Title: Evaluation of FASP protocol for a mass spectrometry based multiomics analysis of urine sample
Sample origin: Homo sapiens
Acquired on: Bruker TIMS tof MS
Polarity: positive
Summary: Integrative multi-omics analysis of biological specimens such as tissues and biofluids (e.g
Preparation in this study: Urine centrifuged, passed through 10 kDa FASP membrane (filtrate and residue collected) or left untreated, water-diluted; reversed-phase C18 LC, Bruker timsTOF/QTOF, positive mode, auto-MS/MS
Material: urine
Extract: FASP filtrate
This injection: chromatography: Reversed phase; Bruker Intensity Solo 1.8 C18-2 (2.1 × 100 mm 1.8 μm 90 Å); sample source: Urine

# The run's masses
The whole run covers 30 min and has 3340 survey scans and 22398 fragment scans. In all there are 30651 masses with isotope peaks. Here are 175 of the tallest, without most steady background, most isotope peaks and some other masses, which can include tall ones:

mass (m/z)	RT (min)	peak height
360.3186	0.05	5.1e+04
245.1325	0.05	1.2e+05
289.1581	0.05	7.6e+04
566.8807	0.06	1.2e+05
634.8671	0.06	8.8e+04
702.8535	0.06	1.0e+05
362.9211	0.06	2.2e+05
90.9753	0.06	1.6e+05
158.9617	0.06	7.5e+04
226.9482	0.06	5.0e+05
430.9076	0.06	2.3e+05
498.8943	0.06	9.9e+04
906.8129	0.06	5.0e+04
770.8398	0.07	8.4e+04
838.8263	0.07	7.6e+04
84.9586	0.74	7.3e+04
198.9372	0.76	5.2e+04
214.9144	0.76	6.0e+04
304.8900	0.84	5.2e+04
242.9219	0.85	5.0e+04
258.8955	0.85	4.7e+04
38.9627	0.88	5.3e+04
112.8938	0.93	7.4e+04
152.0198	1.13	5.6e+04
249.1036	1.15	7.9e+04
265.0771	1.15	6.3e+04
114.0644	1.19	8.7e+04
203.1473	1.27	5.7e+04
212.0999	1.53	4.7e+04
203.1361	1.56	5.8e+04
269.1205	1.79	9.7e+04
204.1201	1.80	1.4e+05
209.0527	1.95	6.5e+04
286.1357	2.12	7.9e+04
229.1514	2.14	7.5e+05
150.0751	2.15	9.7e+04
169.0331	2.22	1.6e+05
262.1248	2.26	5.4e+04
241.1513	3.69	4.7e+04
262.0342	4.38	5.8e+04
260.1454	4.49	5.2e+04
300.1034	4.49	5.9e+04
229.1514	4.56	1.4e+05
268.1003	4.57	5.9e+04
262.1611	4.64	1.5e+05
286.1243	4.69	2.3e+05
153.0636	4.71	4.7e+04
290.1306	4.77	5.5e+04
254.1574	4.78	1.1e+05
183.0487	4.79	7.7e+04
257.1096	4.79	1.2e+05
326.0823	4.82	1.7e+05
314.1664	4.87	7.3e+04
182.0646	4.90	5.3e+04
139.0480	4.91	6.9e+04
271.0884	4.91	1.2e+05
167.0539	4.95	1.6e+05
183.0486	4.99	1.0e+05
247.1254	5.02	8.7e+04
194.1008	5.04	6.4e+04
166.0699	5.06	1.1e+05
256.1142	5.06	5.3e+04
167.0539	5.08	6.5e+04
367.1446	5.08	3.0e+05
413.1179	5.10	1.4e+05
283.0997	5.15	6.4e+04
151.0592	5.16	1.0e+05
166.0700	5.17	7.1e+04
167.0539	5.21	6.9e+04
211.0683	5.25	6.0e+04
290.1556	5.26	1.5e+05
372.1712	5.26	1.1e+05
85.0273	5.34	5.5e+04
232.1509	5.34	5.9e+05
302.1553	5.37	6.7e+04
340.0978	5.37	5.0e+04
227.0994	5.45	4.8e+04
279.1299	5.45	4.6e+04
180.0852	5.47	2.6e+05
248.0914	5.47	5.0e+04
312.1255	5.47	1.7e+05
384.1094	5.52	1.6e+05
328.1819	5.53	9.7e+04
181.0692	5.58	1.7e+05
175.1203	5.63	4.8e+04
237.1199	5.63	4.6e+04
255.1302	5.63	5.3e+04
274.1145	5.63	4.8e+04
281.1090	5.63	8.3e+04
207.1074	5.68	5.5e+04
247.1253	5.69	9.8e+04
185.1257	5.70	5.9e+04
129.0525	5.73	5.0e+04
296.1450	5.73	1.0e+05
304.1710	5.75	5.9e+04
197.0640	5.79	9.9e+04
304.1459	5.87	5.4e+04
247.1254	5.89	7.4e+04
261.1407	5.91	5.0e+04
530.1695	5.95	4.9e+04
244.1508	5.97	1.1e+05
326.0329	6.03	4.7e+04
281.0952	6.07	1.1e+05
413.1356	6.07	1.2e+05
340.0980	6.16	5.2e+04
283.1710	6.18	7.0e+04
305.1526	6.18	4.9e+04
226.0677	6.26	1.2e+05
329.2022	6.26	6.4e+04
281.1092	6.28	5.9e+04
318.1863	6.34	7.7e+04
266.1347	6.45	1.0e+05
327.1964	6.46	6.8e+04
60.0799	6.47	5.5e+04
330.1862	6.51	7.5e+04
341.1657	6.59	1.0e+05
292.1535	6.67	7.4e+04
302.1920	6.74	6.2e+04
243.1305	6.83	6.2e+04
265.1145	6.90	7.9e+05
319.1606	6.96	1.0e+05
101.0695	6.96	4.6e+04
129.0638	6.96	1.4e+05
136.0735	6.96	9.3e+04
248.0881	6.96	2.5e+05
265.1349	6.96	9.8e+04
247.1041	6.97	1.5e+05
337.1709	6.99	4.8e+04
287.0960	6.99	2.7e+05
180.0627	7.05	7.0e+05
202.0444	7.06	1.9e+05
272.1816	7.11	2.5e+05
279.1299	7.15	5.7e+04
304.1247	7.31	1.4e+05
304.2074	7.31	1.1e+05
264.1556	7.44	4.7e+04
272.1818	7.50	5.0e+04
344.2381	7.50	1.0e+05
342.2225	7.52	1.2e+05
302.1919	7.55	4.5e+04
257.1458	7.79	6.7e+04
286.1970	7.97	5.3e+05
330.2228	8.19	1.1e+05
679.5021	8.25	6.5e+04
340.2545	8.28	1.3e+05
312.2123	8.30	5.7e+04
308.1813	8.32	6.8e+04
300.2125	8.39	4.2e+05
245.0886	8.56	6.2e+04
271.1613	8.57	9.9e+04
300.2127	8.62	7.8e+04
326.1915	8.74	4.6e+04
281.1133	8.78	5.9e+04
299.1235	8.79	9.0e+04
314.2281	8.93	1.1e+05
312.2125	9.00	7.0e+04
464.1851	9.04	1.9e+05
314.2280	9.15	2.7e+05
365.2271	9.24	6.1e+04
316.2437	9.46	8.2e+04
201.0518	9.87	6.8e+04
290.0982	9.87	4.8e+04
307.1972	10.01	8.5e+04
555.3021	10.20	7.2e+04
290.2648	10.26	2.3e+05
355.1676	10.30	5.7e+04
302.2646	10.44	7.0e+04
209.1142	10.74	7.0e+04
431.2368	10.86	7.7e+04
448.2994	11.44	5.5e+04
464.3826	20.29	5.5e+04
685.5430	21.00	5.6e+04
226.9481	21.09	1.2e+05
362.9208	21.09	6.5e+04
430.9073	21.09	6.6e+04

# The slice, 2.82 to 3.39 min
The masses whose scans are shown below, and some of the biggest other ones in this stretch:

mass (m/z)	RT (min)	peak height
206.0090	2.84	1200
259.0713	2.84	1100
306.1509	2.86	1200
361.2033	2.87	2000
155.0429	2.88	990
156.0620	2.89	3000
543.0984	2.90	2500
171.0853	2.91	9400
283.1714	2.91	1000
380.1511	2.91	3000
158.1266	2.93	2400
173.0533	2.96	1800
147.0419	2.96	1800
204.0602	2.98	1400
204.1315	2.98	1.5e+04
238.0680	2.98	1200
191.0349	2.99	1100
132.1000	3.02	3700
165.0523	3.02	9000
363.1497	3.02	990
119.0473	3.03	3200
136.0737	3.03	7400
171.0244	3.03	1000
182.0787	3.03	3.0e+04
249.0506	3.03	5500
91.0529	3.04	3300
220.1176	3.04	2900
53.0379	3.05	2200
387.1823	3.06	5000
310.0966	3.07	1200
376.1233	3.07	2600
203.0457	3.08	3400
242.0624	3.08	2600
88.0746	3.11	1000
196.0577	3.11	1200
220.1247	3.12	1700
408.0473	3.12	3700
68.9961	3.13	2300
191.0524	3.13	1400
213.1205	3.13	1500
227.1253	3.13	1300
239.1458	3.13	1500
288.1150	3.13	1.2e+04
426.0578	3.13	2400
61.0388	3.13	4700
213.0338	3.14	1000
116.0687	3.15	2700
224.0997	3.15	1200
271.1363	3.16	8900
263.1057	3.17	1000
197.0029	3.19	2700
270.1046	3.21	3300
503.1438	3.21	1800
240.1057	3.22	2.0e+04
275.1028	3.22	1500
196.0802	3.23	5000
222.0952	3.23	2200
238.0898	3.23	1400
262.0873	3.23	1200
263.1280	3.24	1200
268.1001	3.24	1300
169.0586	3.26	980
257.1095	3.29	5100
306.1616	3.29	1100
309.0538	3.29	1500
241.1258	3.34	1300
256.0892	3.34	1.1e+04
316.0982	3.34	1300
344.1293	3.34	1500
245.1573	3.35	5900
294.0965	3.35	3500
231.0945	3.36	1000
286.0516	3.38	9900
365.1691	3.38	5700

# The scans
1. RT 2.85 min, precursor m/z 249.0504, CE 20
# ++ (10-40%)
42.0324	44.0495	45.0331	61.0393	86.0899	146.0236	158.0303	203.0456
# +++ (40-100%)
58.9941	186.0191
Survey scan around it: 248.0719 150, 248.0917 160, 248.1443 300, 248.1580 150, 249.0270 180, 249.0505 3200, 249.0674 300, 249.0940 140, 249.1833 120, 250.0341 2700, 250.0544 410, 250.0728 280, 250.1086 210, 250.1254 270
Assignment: Losses from the precursor: CH2O2 to 203.0456. Small ions: 45.0331 C2H5O+, 44.0495 C2H6N+, 42.0324 C2H4N+. Tentative formulas, best first: C8H13N2O5S+ 0.23. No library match.

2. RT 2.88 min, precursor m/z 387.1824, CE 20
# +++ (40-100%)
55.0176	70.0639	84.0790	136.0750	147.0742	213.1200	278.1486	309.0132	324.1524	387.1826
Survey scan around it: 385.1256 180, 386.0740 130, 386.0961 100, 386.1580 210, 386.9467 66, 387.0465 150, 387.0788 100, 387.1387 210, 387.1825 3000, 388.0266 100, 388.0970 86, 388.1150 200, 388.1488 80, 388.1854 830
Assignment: Small ions: 147.0742 C5H11N2O3+, 84.0790 C5H10N+, 70.0639 C4H8N+, 55.0176 C3H3O+. Formula: undetermined. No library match.

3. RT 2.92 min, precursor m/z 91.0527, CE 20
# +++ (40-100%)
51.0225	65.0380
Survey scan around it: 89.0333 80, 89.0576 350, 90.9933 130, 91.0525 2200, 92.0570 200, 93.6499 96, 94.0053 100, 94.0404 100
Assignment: Composition C7H7+; not identified further. This scan alone may not settle the call. Estimated probability 0.97.
Peaks:
- 51.0225 C4H3+ loss of C3H4
- 65.0380 C5H5+ loss of C2H2

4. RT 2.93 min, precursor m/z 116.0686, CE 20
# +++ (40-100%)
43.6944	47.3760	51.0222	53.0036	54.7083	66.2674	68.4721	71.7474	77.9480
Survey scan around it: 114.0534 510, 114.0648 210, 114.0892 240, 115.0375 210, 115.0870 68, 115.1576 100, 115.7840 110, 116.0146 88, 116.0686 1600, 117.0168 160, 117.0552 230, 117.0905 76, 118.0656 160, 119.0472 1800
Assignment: Composition C5H10NO2+; not identified further. This scan alone may not settle the call. Much of the strong signal is not assigned to this ion.

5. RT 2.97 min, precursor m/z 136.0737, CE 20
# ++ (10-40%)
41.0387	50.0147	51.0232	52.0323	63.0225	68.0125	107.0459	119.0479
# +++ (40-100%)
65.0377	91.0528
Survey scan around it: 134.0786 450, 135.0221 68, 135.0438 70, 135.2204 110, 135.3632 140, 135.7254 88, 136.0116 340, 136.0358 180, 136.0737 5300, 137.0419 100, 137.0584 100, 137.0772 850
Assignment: Composition C8H10NO+; not identified further. Estimated probability 0.92.
Peaks:
- 41.0387 C3H5+ loss of C5H5NO
- 51.0232 C4H3+ loss of C4H7NO
- 63.0225 C5H3+ loss of C3H7NO
- 65.0377 C5H5+ loss of C3H5NO
- 68.0125 C3H2NO+ loss of C5H8
- 91.0528 C7H7+ loss of CH3NO
- 119.0479 C8H7O+ loss of NH3

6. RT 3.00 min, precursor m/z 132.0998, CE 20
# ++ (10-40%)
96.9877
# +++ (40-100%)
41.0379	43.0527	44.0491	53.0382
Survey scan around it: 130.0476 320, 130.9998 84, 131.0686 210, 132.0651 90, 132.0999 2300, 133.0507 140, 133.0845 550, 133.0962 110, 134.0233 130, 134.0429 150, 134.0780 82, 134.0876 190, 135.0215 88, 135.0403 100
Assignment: C6H14NO2+; most likely C6H13NO2 as [M+H]+. No structure assigned. Estimated probability 0.76.
Peaks:
- 41.0379 C3H5+ loss of C3H9NO2
- 43.0527 C3H7+ loss of C3H7NO2
- 44.0491 C2H6N+ loss of C4H8O2
- 53.0382 C4H5+
Candidates for C6H13NO2 [M+H]+, with the chance of each:
- Leucine, CC(C)CC(N)C(=O)O, p=0.37
- not listed, p=0.63

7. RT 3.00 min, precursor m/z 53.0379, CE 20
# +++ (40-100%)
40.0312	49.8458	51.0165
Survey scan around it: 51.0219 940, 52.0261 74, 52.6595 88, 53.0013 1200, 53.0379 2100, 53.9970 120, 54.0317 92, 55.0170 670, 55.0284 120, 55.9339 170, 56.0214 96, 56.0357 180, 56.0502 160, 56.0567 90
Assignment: Tentative composition C4H5+. Possibly formed in the source.

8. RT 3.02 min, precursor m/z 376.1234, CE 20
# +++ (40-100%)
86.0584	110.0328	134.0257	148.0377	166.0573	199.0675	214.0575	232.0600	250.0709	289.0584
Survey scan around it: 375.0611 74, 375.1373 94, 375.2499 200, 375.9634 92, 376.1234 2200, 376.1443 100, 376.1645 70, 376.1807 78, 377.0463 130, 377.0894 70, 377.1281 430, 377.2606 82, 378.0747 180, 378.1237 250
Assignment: Small ions: 86.0584 C4H8NO+. Formula: undetermined. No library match.

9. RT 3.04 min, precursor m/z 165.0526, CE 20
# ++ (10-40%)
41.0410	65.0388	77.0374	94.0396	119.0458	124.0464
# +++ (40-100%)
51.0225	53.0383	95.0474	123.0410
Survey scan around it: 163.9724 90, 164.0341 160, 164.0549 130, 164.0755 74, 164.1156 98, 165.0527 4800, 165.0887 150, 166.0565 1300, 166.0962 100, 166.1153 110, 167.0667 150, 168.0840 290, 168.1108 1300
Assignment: Small ions: 65.0388 C5H5+. Formula: undetermined. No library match.

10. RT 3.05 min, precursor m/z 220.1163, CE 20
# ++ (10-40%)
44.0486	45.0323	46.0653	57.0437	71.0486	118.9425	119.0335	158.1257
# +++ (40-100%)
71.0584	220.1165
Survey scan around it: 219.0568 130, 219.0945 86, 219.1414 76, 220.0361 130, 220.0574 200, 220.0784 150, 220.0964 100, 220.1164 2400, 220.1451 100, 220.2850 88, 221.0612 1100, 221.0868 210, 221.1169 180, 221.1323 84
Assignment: Small ions: 71.0584 C3H7N2+, 57.0437 C2H5N2+, 46.0653 C2H8N+, 45.0323 C2H5O+, 44.0486 C2H6N+. Tentative formulas, best first: C10H14N5O+ 0.10. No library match.

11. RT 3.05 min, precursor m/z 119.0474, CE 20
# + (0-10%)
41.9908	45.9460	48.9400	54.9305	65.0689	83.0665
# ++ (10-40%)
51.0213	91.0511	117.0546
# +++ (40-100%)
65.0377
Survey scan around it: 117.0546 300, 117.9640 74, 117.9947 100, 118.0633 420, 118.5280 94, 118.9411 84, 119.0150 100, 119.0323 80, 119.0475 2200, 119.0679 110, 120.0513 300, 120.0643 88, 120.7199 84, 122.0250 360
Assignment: Comes out with scan 5, whose fragments include this mass, so it may be a piece broken off in the ion source. Without that clue: Tentative composition C8H7O+. This scan alone may not settle the call. Estimated probability 0.84.
Peaks:
- 51.0213 C4H3+ loss of C4H4O
- 65.0377 C5H5+ loss of C3H2O
Candidates, with the chance of each:
- Phenylacetic acid, O=C(O)Cc1ccccc1 as [M+H-H2O]+, p=0.08
- Benzofuran, c1ccc2occc2c1 as [M+H]+, p=0.05
- not listed, p=0.87

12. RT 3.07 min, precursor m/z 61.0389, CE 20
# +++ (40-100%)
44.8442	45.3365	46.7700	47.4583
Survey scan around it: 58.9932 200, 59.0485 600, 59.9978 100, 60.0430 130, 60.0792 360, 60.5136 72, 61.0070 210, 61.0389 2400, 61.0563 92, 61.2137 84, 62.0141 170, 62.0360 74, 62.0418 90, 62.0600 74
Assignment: Tentative composition CH5N2O+. This scan alone may not settle the call. Much of the strong signal is not assigned to this ion.

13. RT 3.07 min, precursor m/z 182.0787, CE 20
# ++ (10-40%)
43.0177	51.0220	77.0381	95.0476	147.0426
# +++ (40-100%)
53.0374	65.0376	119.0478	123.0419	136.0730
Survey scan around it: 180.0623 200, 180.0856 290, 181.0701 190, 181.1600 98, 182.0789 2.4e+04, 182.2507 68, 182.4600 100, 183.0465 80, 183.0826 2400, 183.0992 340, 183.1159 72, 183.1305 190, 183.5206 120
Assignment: Tentative composition C9H12NO3+. Estimated probability 0.86.
Peaks:
- 43.0177 C2H3O+
- 51.0220 C4H3+
- 53.0374 C4H5+
- 65.0376 C5H5+
- 77.0381 C6H5+
- 95.0476 C6H7O+ loss of C3H5NO2
- 119.0478 C8H7O+ loss of CH5NO2
- 123.0419 C7H7O2+ loss of C2H5NO
- 147.0426 C9H7O2+ loss of H2O + NH3

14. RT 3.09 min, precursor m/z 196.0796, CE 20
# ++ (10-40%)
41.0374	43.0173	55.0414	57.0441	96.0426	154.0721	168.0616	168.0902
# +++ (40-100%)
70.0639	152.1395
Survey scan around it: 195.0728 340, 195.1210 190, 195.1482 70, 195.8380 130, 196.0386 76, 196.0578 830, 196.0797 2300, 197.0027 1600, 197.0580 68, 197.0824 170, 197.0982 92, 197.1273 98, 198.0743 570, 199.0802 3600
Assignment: C7H10N5O2+; most likely C7H9N5O2 as [M+H]+. No structure assigned. This scan alone may not settle the call. Estimated probability 0.70.
Peaks:
- 41.0374 C3H5+
- 43.0173 C2H3O+
- 57.0441 C2H5N2+
- 70.0639 C4H8N+
- 154.0721 C5H8N5O+ loss of C2H2O
Candidates for C7H9N5O2 [M+H]+, with the chance of each:
- 2-Amino-4-hydroxy-6-(hydroxymethyl)-7,8-dihydropteridine, Nc1nc(=O)c2c([nH]1)NCC(CO)=N2, p=0.37
- not listed, p=0.63

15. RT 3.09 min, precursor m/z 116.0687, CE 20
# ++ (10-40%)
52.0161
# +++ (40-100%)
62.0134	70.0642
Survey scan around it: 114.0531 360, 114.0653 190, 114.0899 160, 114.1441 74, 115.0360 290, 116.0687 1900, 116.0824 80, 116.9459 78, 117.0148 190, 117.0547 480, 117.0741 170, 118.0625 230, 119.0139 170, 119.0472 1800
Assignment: Composition C5H10NO2+; not identified further. This scan alone may not settle the call. Estimated probability 0.95.
Peaks:
- 52.0161 C3H2N+
- 70.0642 C4H8N+ loss of CH2O2
Candidates for C5H9NO2 [M+H]+, with the chance of each:
- Proline, O=C(O)C1CCCN1, p=0.29
- Allylglycine, C=CCC(N)C(=O)O, p=0.04
- not listed, p=0.67

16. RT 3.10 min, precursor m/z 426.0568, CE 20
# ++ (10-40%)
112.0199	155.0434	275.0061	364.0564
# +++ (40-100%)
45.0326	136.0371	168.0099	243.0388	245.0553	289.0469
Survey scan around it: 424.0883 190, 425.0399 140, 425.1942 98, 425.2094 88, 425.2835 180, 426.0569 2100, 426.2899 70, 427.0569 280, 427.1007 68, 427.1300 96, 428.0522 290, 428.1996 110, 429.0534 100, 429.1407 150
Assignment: Small ions: 45.0326 C2H5O+. Tentative formulas, best first: C16H16N3O9S+ 0.17. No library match.

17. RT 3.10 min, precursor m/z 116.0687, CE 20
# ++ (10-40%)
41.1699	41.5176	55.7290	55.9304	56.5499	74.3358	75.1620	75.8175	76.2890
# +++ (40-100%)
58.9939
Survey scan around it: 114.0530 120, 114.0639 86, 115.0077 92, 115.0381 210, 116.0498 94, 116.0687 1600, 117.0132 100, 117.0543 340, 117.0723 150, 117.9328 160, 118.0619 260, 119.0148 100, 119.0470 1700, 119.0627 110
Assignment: Composition C5H10NO2+; not identified further. This scan alone may not settle the call. Much of the strong signal is not assigned to this ion.

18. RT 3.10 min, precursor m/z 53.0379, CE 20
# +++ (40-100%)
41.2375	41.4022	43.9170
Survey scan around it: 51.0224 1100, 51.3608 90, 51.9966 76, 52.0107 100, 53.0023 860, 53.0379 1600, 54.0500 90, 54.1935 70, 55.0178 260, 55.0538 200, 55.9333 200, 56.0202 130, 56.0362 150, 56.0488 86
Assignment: Composition C4H5+; not identified further. Possibly formed in the source.

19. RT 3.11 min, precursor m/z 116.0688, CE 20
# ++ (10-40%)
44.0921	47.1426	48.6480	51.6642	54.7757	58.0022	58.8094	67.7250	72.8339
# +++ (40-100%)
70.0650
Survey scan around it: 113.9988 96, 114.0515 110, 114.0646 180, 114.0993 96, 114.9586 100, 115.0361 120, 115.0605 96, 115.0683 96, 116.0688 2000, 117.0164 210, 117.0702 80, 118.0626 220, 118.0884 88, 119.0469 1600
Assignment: Composition C5H10NO2+; not identified further. This scan alone may not settle the call. Much of the strong signal is not assigned to this ion.

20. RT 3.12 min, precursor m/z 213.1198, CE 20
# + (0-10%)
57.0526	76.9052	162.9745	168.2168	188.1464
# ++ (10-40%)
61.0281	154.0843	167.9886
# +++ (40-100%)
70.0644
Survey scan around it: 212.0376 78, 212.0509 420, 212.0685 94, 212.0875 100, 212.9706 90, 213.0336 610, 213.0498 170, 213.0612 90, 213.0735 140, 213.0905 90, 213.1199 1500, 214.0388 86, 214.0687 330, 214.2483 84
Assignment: Small ions: 70.0644 C4H8N+, 61.0281 C2H5O2+. Tentative formulas, best first: C10H17N2O3+ 0.17. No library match.

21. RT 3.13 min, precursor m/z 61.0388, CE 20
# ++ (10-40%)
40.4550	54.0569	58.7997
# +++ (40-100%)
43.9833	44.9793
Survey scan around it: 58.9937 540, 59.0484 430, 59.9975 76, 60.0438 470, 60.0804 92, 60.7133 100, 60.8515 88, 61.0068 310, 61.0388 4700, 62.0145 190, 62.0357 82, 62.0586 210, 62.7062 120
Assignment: Tentative composition CH5N2O+.

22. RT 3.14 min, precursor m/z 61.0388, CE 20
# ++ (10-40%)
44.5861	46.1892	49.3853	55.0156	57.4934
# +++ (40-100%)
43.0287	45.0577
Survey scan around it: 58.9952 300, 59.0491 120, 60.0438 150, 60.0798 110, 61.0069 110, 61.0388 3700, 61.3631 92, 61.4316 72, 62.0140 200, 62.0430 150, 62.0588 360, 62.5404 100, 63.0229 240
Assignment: Composition CH5N2O+; not identified further. This scan alone may not settle the call.

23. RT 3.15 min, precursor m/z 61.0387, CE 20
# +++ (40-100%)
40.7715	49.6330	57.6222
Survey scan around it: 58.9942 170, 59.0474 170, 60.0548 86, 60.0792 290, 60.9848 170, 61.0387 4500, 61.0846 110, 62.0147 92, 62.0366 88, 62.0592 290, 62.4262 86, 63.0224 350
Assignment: Composition CH5N2O+; not identified further. This scan alone may not settle the call.

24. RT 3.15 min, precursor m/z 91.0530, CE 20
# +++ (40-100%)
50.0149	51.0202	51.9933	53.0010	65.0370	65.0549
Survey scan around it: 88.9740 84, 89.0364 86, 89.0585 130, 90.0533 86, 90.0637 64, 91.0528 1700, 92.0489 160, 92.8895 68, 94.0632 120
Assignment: Composition C7H7+; not identified further. This scan alone may not settle the call. Much of the strong signal is not assigned to this ion.

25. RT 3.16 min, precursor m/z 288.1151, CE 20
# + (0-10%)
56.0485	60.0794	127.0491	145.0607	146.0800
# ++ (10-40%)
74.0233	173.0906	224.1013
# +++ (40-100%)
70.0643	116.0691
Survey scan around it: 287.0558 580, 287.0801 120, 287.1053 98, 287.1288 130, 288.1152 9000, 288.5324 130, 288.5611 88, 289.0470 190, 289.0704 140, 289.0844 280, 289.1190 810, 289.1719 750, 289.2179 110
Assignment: C11H18N3O6+; most likely C11H17N3O6 as [M+H]+. No structure assigned. Estimated probability 0.96.
Peaks:
- 56.0485 C3H6N+
- 60.0794 C3H10N+
- 70.0643 C4H8N+
- 74.0233 C2H4NO2+
- 116.0691 C5H10NO2+
- 127.0491 C5H7N2O2+
- 145.0607 C5H9N2O3+
- 146.0800 C6H12NO3+
- 173.0906 C7H13N2O3+
- 224.1013 C10H14N3O3+ loss of CH2O2 + H2O
Candidates for C11H17N3O6 [M+H]+, with the chance of each:
- Asp-Gly-Pro, NC(CC(=O)O)C(=O)NCC(=O)N1CCCC1C(=O)O, p=0.22
- NC(CC(=O)NCC(=O)N1CCCC1C(=O)O)C(=O)O (in silico), p=0.14
- not listed, p=0.64

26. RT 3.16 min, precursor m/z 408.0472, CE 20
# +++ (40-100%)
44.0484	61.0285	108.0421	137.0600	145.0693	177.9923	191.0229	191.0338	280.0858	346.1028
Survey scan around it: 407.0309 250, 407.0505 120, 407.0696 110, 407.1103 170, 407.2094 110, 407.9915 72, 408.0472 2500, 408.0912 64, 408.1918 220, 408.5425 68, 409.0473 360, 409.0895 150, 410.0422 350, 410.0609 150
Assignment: Small ions: 61.0285 C2H5O2+, 44.0484 C2H6N+. Formula: undetermined. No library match.

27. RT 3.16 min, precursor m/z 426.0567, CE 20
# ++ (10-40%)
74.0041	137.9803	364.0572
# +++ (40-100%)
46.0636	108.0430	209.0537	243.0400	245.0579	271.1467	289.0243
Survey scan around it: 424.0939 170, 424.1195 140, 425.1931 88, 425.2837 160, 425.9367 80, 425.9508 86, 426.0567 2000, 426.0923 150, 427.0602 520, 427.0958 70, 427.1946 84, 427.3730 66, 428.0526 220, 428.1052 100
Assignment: Small ions: 46.0636 C2H8N+. Formula: undetermined. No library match.

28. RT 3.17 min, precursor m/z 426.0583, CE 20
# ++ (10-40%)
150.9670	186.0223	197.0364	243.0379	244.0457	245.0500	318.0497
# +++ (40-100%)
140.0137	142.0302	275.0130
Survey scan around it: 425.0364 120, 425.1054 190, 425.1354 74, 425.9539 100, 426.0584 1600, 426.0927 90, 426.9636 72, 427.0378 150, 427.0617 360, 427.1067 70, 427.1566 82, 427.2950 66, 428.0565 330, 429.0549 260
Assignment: Tentative formulas, best first: C16H16N3O9S+ 0.29. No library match.

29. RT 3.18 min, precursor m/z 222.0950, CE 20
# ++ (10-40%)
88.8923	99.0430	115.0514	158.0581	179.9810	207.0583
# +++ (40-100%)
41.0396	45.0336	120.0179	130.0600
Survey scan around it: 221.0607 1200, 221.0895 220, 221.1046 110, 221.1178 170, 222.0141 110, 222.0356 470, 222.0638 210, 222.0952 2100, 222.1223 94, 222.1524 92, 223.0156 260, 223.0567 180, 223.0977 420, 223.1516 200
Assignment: Small ions: 45.0336 C2H5O+, 41.0396 C3H5+. Formula: undetermined. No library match.

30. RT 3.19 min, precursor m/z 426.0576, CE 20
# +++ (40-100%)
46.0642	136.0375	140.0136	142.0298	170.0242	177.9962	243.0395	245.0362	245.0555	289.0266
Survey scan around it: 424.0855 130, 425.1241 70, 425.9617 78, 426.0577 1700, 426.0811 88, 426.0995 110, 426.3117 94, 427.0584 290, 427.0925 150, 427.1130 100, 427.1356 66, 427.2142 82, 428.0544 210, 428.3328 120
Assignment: Small ions: 46.0642 C2H8N+. Tentative formulas, best first: C16H16N3O9S+ 0.26. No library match.

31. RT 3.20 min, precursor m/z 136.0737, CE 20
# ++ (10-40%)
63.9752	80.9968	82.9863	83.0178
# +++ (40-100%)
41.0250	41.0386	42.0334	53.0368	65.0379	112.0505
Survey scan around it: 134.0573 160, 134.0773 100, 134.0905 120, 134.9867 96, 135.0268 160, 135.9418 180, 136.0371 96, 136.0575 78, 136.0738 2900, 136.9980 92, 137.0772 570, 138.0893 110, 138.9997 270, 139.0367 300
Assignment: Tentative composition C8H10NO+. Estimated probability 0.73.
Peaks:
- 41.0386 C3H5+ loss of C5H5NO
- 42.0334 C2H4N+ loss of C6H6O
- 53.0368 C4H5+ loss of C4H5NO
- 65.0379 C5H5+ loss of C3H5NO

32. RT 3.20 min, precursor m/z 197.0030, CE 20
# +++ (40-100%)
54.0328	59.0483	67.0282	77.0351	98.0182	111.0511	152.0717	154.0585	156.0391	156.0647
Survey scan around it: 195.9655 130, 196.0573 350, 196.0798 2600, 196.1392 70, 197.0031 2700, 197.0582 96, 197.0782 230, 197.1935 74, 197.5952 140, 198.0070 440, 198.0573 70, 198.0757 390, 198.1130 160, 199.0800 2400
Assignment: Small ions: 67.0282 C3H3N2+. Formula: undetermined. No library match.

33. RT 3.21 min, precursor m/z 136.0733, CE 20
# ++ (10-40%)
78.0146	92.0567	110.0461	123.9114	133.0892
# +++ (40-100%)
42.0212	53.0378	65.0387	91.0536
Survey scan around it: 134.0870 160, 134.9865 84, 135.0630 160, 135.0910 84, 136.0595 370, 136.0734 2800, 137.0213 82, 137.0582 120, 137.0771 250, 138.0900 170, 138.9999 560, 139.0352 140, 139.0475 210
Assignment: Composition C8H10NO+; not identified further. This scan alone may not settle the call. Estimated probability 0.98.
Peaks:
- 53.0378 C4H5+ loss of C4H5NO
- 65.0387 C5H5+ loss of C3H5NO
- 91.0536 C7H7+ loss of CH3NO

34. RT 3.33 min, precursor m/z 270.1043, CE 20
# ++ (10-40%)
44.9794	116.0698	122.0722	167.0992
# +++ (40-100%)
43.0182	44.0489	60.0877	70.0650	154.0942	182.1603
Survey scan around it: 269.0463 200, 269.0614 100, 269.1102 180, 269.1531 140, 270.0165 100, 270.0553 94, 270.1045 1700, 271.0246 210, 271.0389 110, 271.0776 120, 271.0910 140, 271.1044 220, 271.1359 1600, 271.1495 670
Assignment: Tentative composition C9H17N3NaO5+. This ion alone may not settle the call. Estimated probability 0.74.
Peaks:
- 43.0182 C2H3O+
- 44.0489 C2H6N+
- 70.0650 C4H8N+
- 116.0698 C5H10NO2+
- 154.0942 C5H13N3NaO+

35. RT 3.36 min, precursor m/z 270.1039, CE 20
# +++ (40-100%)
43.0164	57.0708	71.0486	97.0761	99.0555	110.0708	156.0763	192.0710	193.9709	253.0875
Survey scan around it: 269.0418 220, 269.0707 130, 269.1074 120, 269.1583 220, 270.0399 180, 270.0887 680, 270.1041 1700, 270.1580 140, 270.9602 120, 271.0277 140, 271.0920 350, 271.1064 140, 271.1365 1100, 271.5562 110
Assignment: Composition C9H17N3NaO5+; not identified further. This ion alone may not settle the call. Estimated probability 0.91.
Peaks:
- 57.0708 C4H9+
- 71.0486 C4H7O+
- 97.0761 C5H9N2+
- 99.0555 C4H7N2O+
- 110.0708 C5H8N3+
- 156.0763 C6H10N3O2+

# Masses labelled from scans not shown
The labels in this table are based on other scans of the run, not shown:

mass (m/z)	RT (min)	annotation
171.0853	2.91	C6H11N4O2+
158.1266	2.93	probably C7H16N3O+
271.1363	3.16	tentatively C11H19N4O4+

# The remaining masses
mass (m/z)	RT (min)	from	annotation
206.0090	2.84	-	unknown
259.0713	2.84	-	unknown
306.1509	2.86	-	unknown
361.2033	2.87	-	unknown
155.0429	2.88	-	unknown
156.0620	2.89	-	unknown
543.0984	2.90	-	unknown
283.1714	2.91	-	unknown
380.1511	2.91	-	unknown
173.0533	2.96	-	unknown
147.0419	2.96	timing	probably an in-source fragment of the molecule that gives 182.0787 (tentatively C9H12NO3+)
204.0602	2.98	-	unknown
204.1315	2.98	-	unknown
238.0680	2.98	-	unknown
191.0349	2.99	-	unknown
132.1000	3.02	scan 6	probably C6H13NO2 [M+H]+
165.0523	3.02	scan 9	unknown
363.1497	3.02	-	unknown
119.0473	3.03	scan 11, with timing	C8H7O+, probably an in-source fragment of the molecule that gives 182.0787 (tentatively C9H12NO3+)
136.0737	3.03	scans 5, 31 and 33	C8H10NO+
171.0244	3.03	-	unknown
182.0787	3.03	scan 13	tentatively C9H12NO3+
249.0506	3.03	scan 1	unknown
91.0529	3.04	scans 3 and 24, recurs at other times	probably C7H7+ (perhaps background, or a peak's tail)
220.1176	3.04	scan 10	unknown
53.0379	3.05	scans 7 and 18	tentatively C4H5+
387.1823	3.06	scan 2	unknown
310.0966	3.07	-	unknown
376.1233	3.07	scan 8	unknown
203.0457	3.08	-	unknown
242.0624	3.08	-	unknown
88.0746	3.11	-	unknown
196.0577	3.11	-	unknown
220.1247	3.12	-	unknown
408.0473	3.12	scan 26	unknown
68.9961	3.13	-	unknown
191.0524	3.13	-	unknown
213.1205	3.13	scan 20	unknown
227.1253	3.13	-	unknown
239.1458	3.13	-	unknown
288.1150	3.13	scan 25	probably C11H17N3O6 [M+H]+
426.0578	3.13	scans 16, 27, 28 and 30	unknown
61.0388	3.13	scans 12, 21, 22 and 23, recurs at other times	tentatively CH5N2O+ (the spectrum may be mixed) (perhaps background, or a peak's tail)
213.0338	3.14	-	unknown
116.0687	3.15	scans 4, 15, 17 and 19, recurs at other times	probably C5H10NO2+ (the spectrum may be mixed) (perhaps background, or a peak's tail)
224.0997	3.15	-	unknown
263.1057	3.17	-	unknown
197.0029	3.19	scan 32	unknown
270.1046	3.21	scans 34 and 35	tentatively C9H17N3NaO5+
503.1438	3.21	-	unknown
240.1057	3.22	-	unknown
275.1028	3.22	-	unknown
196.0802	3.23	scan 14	probably C7H9N5O2 [M+H]+
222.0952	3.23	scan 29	unknown
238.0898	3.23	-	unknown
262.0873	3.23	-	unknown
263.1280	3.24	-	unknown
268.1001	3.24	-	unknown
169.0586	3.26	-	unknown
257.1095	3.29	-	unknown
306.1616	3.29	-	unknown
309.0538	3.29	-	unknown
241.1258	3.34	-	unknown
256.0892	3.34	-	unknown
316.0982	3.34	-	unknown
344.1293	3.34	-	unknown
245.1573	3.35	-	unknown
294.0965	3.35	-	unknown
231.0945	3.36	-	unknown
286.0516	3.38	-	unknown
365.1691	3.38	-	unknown